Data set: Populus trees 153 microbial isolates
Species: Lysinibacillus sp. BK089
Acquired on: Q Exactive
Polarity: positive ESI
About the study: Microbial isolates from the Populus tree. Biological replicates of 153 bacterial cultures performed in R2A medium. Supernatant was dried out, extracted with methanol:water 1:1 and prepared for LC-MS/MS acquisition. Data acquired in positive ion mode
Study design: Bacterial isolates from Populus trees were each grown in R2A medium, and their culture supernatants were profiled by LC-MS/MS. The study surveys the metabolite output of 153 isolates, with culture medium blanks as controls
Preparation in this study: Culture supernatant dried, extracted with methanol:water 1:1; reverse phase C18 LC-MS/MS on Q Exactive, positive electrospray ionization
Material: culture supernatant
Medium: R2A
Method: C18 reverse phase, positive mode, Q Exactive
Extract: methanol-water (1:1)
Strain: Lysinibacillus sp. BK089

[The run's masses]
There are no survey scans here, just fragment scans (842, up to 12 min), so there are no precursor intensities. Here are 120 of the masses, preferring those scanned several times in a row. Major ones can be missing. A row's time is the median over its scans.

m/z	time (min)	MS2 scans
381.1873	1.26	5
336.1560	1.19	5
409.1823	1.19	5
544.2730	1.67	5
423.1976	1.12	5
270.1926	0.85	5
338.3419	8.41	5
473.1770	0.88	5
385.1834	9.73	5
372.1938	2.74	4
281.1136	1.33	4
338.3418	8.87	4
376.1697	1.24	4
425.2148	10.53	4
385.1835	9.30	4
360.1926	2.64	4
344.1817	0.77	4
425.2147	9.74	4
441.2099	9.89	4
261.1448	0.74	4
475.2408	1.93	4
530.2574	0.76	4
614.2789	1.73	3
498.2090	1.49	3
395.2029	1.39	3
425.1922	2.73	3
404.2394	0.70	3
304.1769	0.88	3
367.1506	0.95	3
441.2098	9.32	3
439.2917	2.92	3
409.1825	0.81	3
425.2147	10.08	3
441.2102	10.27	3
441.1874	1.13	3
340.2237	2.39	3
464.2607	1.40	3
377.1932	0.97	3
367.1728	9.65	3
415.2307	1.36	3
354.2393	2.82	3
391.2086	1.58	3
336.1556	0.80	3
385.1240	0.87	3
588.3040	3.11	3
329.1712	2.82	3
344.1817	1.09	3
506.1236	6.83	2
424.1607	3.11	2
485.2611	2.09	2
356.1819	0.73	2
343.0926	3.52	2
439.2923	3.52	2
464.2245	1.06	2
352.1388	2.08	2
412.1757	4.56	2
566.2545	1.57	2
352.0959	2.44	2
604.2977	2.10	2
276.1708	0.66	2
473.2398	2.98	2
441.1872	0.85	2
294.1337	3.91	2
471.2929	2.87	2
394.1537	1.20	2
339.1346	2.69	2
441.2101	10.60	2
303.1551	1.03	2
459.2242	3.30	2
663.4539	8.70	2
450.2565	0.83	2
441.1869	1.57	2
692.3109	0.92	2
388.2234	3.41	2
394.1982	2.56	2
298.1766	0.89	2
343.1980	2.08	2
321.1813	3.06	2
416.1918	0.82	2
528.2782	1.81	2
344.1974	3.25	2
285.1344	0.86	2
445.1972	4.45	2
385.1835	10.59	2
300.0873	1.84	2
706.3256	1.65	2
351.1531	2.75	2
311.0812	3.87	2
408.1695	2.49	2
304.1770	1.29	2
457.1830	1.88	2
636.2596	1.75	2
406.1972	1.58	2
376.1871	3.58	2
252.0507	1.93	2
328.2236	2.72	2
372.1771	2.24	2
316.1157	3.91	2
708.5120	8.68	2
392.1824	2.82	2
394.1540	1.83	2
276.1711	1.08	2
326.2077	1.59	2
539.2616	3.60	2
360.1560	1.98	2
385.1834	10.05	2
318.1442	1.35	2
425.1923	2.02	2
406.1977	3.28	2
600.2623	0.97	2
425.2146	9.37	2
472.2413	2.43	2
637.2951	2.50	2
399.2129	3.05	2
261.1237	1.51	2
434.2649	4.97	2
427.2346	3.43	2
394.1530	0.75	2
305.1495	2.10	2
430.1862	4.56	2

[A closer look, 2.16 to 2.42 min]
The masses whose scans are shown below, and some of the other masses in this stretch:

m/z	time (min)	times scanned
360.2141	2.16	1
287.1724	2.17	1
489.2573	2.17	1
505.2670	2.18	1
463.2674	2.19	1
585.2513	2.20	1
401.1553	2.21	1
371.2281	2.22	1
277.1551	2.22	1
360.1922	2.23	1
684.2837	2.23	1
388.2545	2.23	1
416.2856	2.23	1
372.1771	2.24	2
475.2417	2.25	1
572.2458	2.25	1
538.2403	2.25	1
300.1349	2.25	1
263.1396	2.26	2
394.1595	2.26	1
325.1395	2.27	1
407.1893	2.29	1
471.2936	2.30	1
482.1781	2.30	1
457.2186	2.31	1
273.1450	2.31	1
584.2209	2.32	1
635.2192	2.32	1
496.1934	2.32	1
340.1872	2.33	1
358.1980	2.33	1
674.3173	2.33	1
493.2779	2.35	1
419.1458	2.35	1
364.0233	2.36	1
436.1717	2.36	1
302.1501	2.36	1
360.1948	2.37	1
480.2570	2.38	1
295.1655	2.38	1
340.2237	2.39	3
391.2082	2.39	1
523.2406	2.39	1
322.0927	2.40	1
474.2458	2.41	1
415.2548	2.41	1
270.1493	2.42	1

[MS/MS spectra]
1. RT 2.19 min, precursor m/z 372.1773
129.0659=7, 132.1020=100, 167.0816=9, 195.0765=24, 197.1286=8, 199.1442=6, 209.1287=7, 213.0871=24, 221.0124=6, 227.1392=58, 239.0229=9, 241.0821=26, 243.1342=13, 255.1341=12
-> C16H26N3O7+; most likely C16H25N3O7 as [M+H]+. No structure assigned.
Peak assignments:
  129.0659 C5H9N2O2+
  132.1020 C6H14NO2+
  167.0816 C8H11N2O2+
  195.0765 C9H11N2O3+ loss of C7H15NO4
  197.1286 C10H17N2O2+ loss of C6H9NO5
  199.1442 C10H19N2O2+ loss of C6H7NO5
  209.1287 C11H17N2O2+ loss of C5H9NO5
  213.0871 C9H13N2O4+ loss of C7H13NO3
  227.1392 C11H19N2O3+ loss of C5H7NO4
  241.0821 C10H13N2O5+ loss of C6H13NO2
  243.1342 C11H19N2O4+ loss of C5H7NO3
  255.1341 C12H19N2O4+ loss of C4H7NO3

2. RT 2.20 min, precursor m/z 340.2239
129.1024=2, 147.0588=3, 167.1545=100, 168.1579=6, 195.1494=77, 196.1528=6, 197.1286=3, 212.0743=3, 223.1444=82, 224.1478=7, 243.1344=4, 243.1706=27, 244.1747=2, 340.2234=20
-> Tentative composition C17H30N3O4+.
Peak assignments:
  167.1545 C10H19N2+ loss of C7H11NO4
  195.1494 C11H19N2O+ loss of C6H11NO3
  223.1444 C12H19N2O2+ loss of C5H11NO2
  243.1706 C12H23N2O3+ loss of C5H7NO
  340.2234 C17H30N3O4+ (precursor)

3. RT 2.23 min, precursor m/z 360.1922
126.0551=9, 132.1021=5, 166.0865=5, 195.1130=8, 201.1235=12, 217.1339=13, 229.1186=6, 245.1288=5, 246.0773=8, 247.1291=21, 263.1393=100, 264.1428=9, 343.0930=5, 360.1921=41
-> [M+H]+ of C19H25N3O4; a weak lead is Pro-Pro-Phe, O=C(O)C(Cc1ccccc1)NC(=O)C1CCCN1C(=O)C1CCCN1 or something close to it. Likely class: Polypeptides.
Peak assignments:
  126.0551 C6H8NO2+
  132.1021 C6H14NO2+
  166.0865 C9H12NO2+ loss of C10H14N2O2
  195.1130 C10H15N2O2+ loss of C9H11NO2
  201.1235 C9H17N2O3+ loss of C10H9NO
  217.1339 C13H17N2O+ loss of C6H9NO3
  229.1186 C10H17N2O4+ loss of C9H9N
  245.1288 C14H17N2O2+ loss of C5H9NO2
  246.0773 C13H12NO4+ loss of C6H14N2
  263.1393 C14H19N2O3+ loss of C5H7NO
  360.1921 C19H26N3O4+ (precursor)

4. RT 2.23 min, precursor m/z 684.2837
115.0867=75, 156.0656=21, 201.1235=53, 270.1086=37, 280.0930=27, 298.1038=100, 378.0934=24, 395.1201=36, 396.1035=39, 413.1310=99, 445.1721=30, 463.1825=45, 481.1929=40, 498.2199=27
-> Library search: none. No formula scored well. By mass alone: 156.0656 C7H10NO3+, 115.0867 C5H11N2O+.

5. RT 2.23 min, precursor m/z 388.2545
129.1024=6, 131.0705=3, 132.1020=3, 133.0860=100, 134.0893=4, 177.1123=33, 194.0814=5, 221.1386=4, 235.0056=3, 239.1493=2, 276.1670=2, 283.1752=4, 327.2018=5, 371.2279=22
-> Likely Octaethylene glycol, OCCOCCOCCOCCOCCOCCOCCOCCO (C16H34O9, [M+NH4]+). Likely class: Organooxygen compounds.
Ranked candidates for C16H34O9 [M+NH4]+:
  Octaethylene glycol, OCCOCCOCCOCCOCCOCCOCCOCCO (0.90)
  not listed (0.10)
Peak assignments:
  133.0860 C6H13O3+ (piece *CCOCCOCCO)
  177.1123 C8H17O4+ (piece *CCOCCOCCOCCO)
  194.0814 C10H12NO3+
  327.2018 C14H31O8+ (piece *OCCOCCOCCOCCOCCOCCOCCO)
  371.2279 C16H35O9+ loss of NH3

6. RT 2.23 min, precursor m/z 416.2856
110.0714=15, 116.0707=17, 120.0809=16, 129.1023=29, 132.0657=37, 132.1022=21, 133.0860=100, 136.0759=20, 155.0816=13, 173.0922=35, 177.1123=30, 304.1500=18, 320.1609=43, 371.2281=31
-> Tentative composition C18H42NO9+. Likely class: Organooxygen compounds. This scan alone may not settle the call.
Peak assignments:
  133.0860 C6H13O3+
  177.1123 C8H17O4+
  371.2281 C16H35O9+ loss of C2H7N

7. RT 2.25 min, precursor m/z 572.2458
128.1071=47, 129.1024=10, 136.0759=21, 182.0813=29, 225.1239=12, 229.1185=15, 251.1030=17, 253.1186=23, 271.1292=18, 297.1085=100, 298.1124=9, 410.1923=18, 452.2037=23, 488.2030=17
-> C25H38N3O12+; most likely C25H37N3O12 as [M+H]+. No structure assigned.
Peak assignments:
  128.1071 C7H14NO+
  136.0759 C8H10NO+
  182.0813 C9H12NO3+
  225.1239 C11H17N2O3+
  229.1185 C10H17N2O4+
  251.1030 C12H15N2O4+
  253.1186 C12H17N2O4+
  271.1292 C12H19N2O5+
  297.1085 C13H17N2O6+
  410.1923 C19H28N3O7+ loss of C6H10O5
  452.2037 C21H30N3O8+ loss of C4H8O4
  488.2030 C24H30N3O8+

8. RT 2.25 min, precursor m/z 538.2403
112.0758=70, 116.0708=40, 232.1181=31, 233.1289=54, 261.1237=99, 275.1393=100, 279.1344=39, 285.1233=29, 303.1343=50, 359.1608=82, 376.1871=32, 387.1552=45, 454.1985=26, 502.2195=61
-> C25H36N3O10+; most likely C25H35N3O10 as [M+H]+. No structure assigned.
Peak assignments:
  112.0758 C6H10NO+
  116.0708 C5H10NO2+
  232.1181 C10H18NO5+
  233.1289 C13H17N2O2+
  261.1237 C14H17N2O3+
  275.1393 C15H19N2O3+
  279.1344 C14H19N2O4+
  285.1233 C16H17N2O3+
  303.1343 C16H19N2O4+
  359.1608 C19H23N2O5+ loss of C6H13NO5
  376.1871 C19H26N3O5+ loss of C6H10O5
  387.1552 C20H23N2O6+ loss of C5H13NO4
  454.1985 C24H28N3O6+
  502.2195 C25H32N3O8+ loss of 2 H2O

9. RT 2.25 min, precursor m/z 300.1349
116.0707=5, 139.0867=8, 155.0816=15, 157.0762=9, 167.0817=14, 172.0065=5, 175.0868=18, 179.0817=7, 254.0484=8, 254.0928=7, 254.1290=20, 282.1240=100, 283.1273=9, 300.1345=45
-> C16H18N3O3+; most likely C16H17N3O3 as [M+H]+. No structure assigned.
Ranked candidates for C16H17N3O3 [M+H]+:
  O=C1C2CC3(O)c4ccccc4NC3N2C(=O)C2CCCN12 (0.45)
  O=C1NC(CC23OC2Nc2ccccc23)C(=O)N2CCCC12 (in silico) (0.03)
  not listed (0.52)
Peak assignments:
  116.0707 C5H10NO2+ loss of C11H8N2O
  139.0867 C7H11N2O+ loss of C9H7NO2
  155.0816 C7H11N2O2+ loss of C9H7NO
  157.0762 C10H9N2+ loss of C6H9NO3
  167.0817 C8H11N2O2+ loss of C8H7NO
  175.0868 C10H11N2O+ loss of C6H7NO2
  179.0817 C9H11N2O2+ loss of C7H7NO
  254.0928 C14H12N3O2+ loss of C2H6O
  254.1290 C15H16N3O+ loss of CH2O2
  282.1240 C16H16N3O2+ loss of H2O
  300.1345 C16H18N3O3+ (precursor)

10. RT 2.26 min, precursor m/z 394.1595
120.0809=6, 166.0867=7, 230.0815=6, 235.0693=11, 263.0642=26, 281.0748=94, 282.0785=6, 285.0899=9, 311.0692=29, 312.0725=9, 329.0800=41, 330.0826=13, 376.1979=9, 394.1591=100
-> Elutes with scan 1, and the two masses fit one molecule, C16H25N3O7, as [M+H]+ there and [M+Na]+ here. The ion is then C16H25N3NaO7+.
Peak assignments:
  166.0867 C9H12NO2+
  230.0815 C13H12NO3+
  235.0693 C9H12N2NaO4+ loss of C7H13NO3
  263.0642 C10H12N2NaO5+ loss of C6H13NO2
  281.0748 C10H14N2NaO6+ loss of C6H11NO
  394.1591 C16H25N3NaO7+ (precursor)

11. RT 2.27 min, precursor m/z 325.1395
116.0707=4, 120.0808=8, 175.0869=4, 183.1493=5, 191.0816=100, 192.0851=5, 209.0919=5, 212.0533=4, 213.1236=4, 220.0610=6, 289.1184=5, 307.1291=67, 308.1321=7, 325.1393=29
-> Tentatively Quinoxalinedione + 2Methyl +, Cc1cc2[nH]c(=O)c(=O)n(CC(O)C(O)C(O)CO)c2cc1C (C15H20N2O6, [M+H]+). Likely class: Diazanaphthalenes.
Ranked candidates for C15H20N2O6 [M+H]+:
  Quinoxalinedione + 2Methyl +, Cc1cc2[nH]c(=O)c(=O)n(CC(O)C(O)C(O)CO)c2cc1C (0.55)
  CC1NC(=O)c2ccccc2N(CC(O)C(O)C(O)CO)C1=O (0.04)
  Cc1cc2[nH]c(=O)c(=O)[nH]c2c(CC(O)C(O)C(O)CO)c1C (0.04)
  not listed (0.37)
Peak assignments:
  116.0707 C5H10NO2+
  191.0816 C10H11N2O2+ loss of C5H10O4
  209.0919 C10H13N2O3+ loss of C5H8O3
  220.0610 C11H10NO4+ loss of C4H11NO2
  289.1184 C15H17N2O4+ loss of 2 H2O
  307.1291 C15H19N2O5+ loss of H2O
  325.1393 C15H21N2O6+ (precursor)

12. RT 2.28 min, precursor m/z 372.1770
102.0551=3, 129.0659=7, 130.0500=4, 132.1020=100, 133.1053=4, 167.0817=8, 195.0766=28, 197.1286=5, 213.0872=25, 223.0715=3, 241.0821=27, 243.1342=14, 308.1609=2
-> C16H26N3O7+; most likely C16H25N3O7 as [M+H]+. No structure assigned.
Ranked candidates:
  Glu-Glu-Ile, CCC(C)C(NC(=O)C(CCC(=O)O)NC(=O)C(N)CCC(=O)O)C(=O)O as [M+H-H2O]+ (0.05)
  Glu-Glu-Leu, CC(C)CC(NC(=O)C(CCC(=O)O)NC(=O)C(N)CCC(=O)O)C(=O)O as [M+H-H2O]+ (0.04)
  CCC(C)C(NC(=O)C(CCC(=O)O)NC(=O)C1CCC(=O)N1)C(=O)O as [M+H]+ (in silico) (0.04)
  not listed (0.87)
Peak assignments:
  129.0659 C5H9N2O2+
  130.0500 C5H8NO3+
  132.1020 C6H14NO2+
  167.0817 C8H11N2O2+
  195.0766 C9H11N2O3+ loss of C7H15NO4
  197.1286 C10H17N2O2+ loss of C6H9NO5
  213.0872 C9H13N2O4+ loss of C7H13NO3
  241.0821 C10H13N2O5+ loss of C6H13NO2
  243.1342 C11H19N2O4+ loss of C5H7NO3

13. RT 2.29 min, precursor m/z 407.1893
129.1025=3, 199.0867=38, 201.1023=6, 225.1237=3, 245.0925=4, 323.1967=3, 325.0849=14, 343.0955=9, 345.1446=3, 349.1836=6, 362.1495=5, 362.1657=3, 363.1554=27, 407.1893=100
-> Tentative composition C17H28N4NaO6+. Another ion of the same compound would help confirm this.

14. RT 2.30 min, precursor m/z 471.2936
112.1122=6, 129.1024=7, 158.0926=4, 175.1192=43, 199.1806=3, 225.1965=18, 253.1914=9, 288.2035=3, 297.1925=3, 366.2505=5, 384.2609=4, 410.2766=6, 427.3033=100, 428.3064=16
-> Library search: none. No formula scored well. Mass differences fit CO2 to 427.3033. By mass alone: 112.1122 C7H14N+.

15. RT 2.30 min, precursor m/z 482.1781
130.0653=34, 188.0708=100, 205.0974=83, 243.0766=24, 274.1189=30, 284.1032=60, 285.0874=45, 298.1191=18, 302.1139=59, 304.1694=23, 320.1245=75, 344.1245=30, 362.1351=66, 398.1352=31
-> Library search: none. No formula scored well. Mass differences fit C6H10O5 to 320.1245, C6H12O6 to 302.1139. By mass alone: 130.0653 C9H8N+. Possible markers: 130.0653 (indole methylene).

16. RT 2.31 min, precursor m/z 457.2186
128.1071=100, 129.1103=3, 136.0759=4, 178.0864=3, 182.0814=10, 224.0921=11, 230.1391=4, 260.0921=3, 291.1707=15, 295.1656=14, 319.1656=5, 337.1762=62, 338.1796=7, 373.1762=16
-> Tentative composition C21H33N2O9+.
Peak assignments:
  128.1071 C7H14NO+
  182.0814 C9H12NO3+
  224.0921 C11H14NO4+
  291.1707 C16H23N2O3+ loss of C5H10O6
  295.1656 C15H23N2O4+ loss of C6H10O5
  319.1656 C17H23N2O4+ loss of C4H10O5
  337.1762 C17H25N2O5+ loss of C4H8O4
  373.1762 C20H25N2O5+

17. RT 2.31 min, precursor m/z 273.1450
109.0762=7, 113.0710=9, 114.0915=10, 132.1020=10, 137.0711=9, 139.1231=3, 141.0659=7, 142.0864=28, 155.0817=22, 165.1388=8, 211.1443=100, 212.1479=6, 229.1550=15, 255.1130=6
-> Tentative composition C12H21N2O5+. Likely class: Carboxylic acids and derivatives. May be an in-source fragment.
Peak assignments:
  109.0762 C6H9N2+ loss of C6H12O5
  113.0710 C5H9N2O+ loss of C7H12O4
  114.0915 C6H12NO+ loss of C6H9NO4
  132.1020 C6H14NO2+ loss of C6H7NO3
  137.0711 C7H9N2O+ loss of C5H12O4
  141.0659 C6H9N2O2+ loss of C6H12O3
  142.0864 C7H12NO2+ loss of C5H9NO3
  155.0817 C7H11N2O2+ loss of C5H10O3
  165.1388 C10H17N2+ loss of C2H4O5
  211.1443 C11H19N2O2+ loss of CH2O3
  229.1550 C11H21N2O3+ loss of CO2

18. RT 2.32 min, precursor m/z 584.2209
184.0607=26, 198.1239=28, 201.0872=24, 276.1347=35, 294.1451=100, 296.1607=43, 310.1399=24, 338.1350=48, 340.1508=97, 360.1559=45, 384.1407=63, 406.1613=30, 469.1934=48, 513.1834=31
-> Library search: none. No formula scored well.

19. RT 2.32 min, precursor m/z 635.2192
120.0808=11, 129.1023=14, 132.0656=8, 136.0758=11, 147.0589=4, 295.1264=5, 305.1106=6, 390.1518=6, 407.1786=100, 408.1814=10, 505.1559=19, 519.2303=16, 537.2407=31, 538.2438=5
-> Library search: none. No formula scored well. By mass alone: 136.0758 C8H10NO+, 132.0656 C5H10NO3+.

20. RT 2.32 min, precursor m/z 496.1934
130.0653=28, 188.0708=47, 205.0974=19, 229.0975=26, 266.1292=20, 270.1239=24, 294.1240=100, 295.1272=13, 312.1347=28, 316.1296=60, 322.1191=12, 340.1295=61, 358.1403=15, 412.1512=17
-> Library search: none. No formula scored well. Mass differences fit C6H12O6 to 316.1296. By mass alone: 130.0653 C9H8N+. Possible markers: 130.0653 (indole methylene).

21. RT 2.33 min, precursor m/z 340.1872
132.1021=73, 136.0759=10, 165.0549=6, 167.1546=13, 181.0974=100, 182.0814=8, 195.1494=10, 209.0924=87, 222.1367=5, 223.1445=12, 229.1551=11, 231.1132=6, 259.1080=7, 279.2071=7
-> C16H26N3O5+; most likely C16H25N3O5 as [M+H]+. No structure assigned.
Ranked candidates for C16H25N3O5 [M+H]+:
  CCC(C)C(NC(=O)C1CCCN1C(=O)C1CCC(=O)N1)C(=O)O (in silico) (0.07)
  CC(C)CC(NC(=O)C1CCCN1C(=O)C1CCC(=O)N1)C(=O)O (in silico) (0.04)
  not listed (0.89)
Peak assignments:
  132.1021 C6H14NO2+
  136.0759 C8H10NO+
  165.0549 C9H9O3+ loss of C7H17N3O2
  167.1546 C10H19N2+ loss of C6H7NO5
  181.0974 C9H13N2O2+ loss of C7H13NO3
  182.0814 C9H12NO3+ loss of C7H14N2O2
  195.1494 C11H19N2O+ loss of C5H7NO4
  209.0924 C10H13N2O3+ loss of C6H13NO2
  223.1445 C12H19N2O2+ loss of C4H7NO3
  229.1551 C11H21N2O3+ loss of C5H5NO2
  231.1132 C13H15N2O2+
  259.1080 C14H15N2O3+

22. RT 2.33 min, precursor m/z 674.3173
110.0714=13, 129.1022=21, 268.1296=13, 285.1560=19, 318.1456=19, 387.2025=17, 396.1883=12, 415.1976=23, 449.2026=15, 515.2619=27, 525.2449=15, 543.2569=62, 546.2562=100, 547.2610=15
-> C31H44N7O10+; most likely C31H43N7O10 as [M+H]+. No structure assigned. Likely class: Polypeptides.
Peak assignments:
  110.0714 C5H8N3+
  268.1296 C12H18N3O4+
  285.1560 C12H21N4O4+
  449.2026 C21H29N4O7+
  543.2569 C26H35N6O7+ loss of C5H9NO3
  546.2562 C26H36N5O8+ loss of C5H8N2O2

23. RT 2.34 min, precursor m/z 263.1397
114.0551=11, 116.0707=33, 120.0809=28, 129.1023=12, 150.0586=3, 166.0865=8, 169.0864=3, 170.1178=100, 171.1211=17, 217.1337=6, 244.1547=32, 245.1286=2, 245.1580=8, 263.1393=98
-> C14H19N2O3+; most likely C14H18N2O3 as [M+H]+. No structure assigned. This scan alone may not settle the call.
Ranked candidates for C14H18N2O3 [M+H]+:
  Prolylyphenylalanine, O=C(O)C(Cc1ccccc1)NC(=O)C1CCCN1 (0.20)
  not listed (0.80)
Peak assignments:
  114.0551 C5H8NO2+ loss of C9H11NO
  116.0707 C5H10NO2+ loss of C9H9NO
  166.0865 C9H12NO2+ loss of C5H7NO
  170.1178 C9H16NO2+ loss of C5H3NO
  217.1337 C13H17N2O+ loss of CH2O2
  263.1393 C14H19N2O3+ (precursor)

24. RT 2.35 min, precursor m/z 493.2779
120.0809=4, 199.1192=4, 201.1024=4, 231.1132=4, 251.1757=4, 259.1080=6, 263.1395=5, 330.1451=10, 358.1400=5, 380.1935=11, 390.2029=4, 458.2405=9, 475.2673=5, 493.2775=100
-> C23H37N6O6+; most likely C23H36N6O6 as [M+H]+. No structure assigned.
Peak assignments:
  199.1192 C8H15N4O2+
  201.1024 C12H13N2O+
  231.1132 C13H15N2O2+
  251.1757 C14H23N2O2+
  259.1080 C14H15N2O3+
  263.1395 C14H19N2O3+
  330.1451 C17H20N3O4+ loss of C6H17N3O2
  380.1935 C17H26N5O5+ loss of C6H11NO
  390.2029 C20H28N3O5+ loss of C3H9N3O
  458.2405 C23H32N5O5+ loss of H2O + NH3
  475.2673 C23H35N6O5+ loss of H2O
  493.2775 C23H37N6O6+ (precursor)

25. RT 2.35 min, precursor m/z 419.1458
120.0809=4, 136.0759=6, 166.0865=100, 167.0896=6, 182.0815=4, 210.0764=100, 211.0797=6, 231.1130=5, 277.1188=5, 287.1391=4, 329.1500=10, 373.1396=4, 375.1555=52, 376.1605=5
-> Tentative composition C20H23N2O8+.
Peak assignments:
  136.0759 C8H10NO+
  166.0865 C9H12NO2+
  210.0764 C10H12NO4+
  231.1130 C13H15N2O2+ loss of C7H8O6
  277.1188 C14H17N2O4+ loss of C6H6O4
  287.1391 C16H19N2O3+ loss of C4H4O5
  329.1500 C18H21N2O4+ loss of C2H2O4
  375.1555 C19H23N2O6+ loss of CO2

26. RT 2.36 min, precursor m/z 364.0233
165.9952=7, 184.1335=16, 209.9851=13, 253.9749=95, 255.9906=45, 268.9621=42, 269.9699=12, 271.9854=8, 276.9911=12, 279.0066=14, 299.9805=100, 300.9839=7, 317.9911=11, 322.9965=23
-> Likely iron adduct ion: FeC15H16O7+.

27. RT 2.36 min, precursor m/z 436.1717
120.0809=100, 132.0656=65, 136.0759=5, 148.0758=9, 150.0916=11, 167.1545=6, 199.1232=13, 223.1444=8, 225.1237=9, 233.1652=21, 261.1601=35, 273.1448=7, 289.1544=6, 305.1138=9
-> Tentative composition C20H26N3O8+.
Peak assignments:
  132.0656 C5H10NO3+
  136.0759 C8H10NO+
  148.0758 C9H10NO+
  150.0916 C9H12NO+
  167.1545 C10H19N2+
  199.1232 C13H15N2+
  223.1444 C12H19N2O2+
  225.1237 C11H17N2O3+
  233.1652 C14H21N2O+
  261.1601 C15H21N2O2+ loss of C5H5NO6
  273.1448 C12H21N2O5+ loss of C8H5NO3
  289.1544 C16H21N2O3+ loss of C4H5NO5
  305.1138 C15H17N2O5+ loss of C5H9NO3

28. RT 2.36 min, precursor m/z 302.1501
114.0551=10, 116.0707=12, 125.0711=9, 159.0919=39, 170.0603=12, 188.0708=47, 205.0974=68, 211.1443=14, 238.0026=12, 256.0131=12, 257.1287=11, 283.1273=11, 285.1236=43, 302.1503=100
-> [M+H]+ of C16H19N3O3; a weak lead is prolyltryptophan, O=C(O)C(Cc1c[nH]c2ccccc12)NC(=O)C1CCCN1 or something close to it. Likely class: Carboxylic acids and derivatives.
Ranked candidates for C16H19N3O3 [M+H]+:
  prolyltryptophan, O=C(O)C(Cc1c[nH]c2ccccc12)NC(=O)C1CCCN1 (0.35)
  not listed (0.65)
Peak assignments:
  114.0551 C5H8NO2+ loss of C11H12N2O
  116.0707 C5H10NO2+ loss of C11H10N2O
  125.0711 C6H9N2O+ loss of C10H11NO2
  159.0919 C10H11N2+ loss of C6H9NO3
  170.0603 C11H8NO+ loss of C5H12N2O2
  188.0708 C11H10NO2+ loss of C5H10N2O
  205.0974 C11H13N2O2+ loss of C5H7NO
  257.1287 C15H17N2O2+ loss of CH3NO
  285.1236 C16H17N2O3+ loss of NH3
  302.1503 C16H20N3O3+ (precursor)

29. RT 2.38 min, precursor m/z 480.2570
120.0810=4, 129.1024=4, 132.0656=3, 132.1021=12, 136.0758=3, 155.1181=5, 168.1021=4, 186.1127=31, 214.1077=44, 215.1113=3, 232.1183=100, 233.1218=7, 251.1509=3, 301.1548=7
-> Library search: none. No formula scored well. By mass alone: 155.1181 C8H15N2O+, 132.1021 C6H14NO2+.

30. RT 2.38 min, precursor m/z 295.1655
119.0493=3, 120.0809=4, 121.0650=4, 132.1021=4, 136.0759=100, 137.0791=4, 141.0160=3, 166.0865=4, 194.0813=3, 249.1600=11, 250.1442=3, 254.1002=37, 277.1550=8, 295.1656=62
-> Likely H-Tyr-Ile-OH, CCC(C)C(NC(=O)C(N)Cc1ccc(O)cc1)C(=O)O or a close isomer (C15H22N2O4, [M+H]+). Likely class: Carboxylic acids and derivatives.
Ranked candidates for C15H22N2O4 [M+H]+:
  H-Tyr-Ile-OH, CCC(C)C(NC(=O)C(N)Cc1ccc(O)cc1)C(=O)O (0.06)
  H-Tyr-Leu-OH, CC(C)CC(NC(=O)C(N)Cc1ccc(O)cc1)C(=O)O (0.04)
  not listed (0.90)
Peak assignments:
  136.0759 C8H10NO+ loss of C7H13NO3
  249.1600 C14H21N2O2+ loss of CH2O2
  277.1550 C15H21N2O3+ loss of H2O
  295.1656 C15H23N2O4+ (precursor)

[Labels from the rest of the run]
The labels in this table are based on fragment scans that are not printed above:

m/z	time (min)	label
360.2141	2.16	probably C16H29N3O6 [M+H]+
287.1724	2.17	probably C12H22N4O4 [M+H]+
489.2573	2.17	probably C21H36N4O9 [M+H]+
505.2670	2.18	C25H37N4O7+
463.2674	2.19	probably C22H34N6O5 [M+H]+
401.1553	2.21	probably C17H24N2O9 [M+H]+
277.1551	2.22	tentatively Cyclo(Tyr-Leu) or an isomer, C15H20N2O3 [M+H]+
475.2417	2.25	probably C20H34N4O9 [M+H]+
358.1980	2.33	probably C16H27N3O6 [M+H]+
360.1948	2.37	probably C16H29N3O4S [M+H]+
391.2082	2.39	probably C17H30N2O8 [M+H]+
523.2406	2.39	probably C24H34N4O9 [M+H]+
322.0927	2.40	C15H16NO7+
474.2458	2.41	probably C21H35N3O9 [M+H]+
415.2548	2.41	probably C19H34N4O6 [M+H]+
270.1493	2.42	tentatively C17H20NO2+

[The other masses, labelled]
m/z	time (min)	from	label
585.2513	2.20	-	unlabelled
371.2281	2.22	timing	probably [M+H]+ of the molecule that gives 388.2545 (likely Octaethylene glycol), usually a lab contaminant
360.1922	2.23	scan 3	tentatively Pro-Pro-Phe or an isomer, C19H25N3O4 [M+H]+
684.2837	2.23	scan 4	unlabelled
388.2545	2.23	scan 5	likely Octaethylene glycol, C16H34O9 [M+NH4]+, usually a lab contaminant
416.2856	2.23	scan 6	tentatively C18H42NO9+
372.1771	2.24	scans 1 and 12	probably C16H25N3O7 [M+H]+
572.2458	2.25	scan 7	probably C25H37N3O12 [M+H]+
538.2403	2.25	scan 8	probably C25H35N3O10 [M+H]+
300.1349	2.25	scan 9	probably C16H17N3O3 [M+H]+
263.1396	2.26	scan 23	probably C14H18N2O3 [M+H]+
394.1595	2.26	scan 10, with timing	probably [M+Na]+ of the molecule that gives 372.1771 (C16H25N3O7)
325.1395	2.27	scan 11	tentatively Quinoxalinedione + 2Methyl +, C15H20N2O6 [M+H]+
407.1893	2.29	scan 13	tentatively C17H28N4NaO6+
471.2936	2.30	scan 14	unlabelled
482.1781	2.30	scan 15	unlabelled
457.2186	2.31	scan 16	tentatively C21H33N2O9+
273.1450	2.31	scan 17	tentatively C12H21N2O5+
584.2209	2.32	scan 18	unlabelled
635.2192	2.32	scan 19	unlabelled
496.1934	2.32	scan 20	unlabelled
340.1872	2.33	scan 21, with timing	probably [M+H-H2O]+ of the molecule that gives 358.1980 (C16H27N3O6)
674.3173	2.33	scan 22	probably C31H43N7O10 [M+H]+
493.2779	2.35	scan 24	probably C23H36N6O6 [M+H]+
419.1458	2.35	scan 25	tentatively C20H23N2O8+
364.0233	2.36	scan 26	probably an iron adduct ion
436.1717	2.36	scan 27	tentatively C20H26N3O8+
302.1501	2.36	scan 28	tentatively prolyltryptophan or an isomer, C16H19N3O3 [M+H]+
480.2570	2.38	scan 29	unlabelled
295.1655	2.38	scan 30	likely H-Tyr-Ile-OH or an isomer, C15H22N2O4 [M+H]+
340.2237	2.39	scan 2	tentatively C17H30N3O4+

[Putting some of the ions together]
- At 2.23 min, 2 masses probably come from one molecule, likely Octaethylene glycol (C16H34O9), usually a lab contaminant: 388.2545 [M+NH4]+ and 371.2281 [M+H]+.
- At 2.24 min, 2 masses probably come from one molecule, C16H25N3O7: 372.1771 [M+H]+ and 394.1595 [M+Na]+.
- At 2.33 min, 2 masses probably come from one molecule, C16H27N3O6: 358.1980 [M+H]+ and 340.1872 [M+H-H2O]+.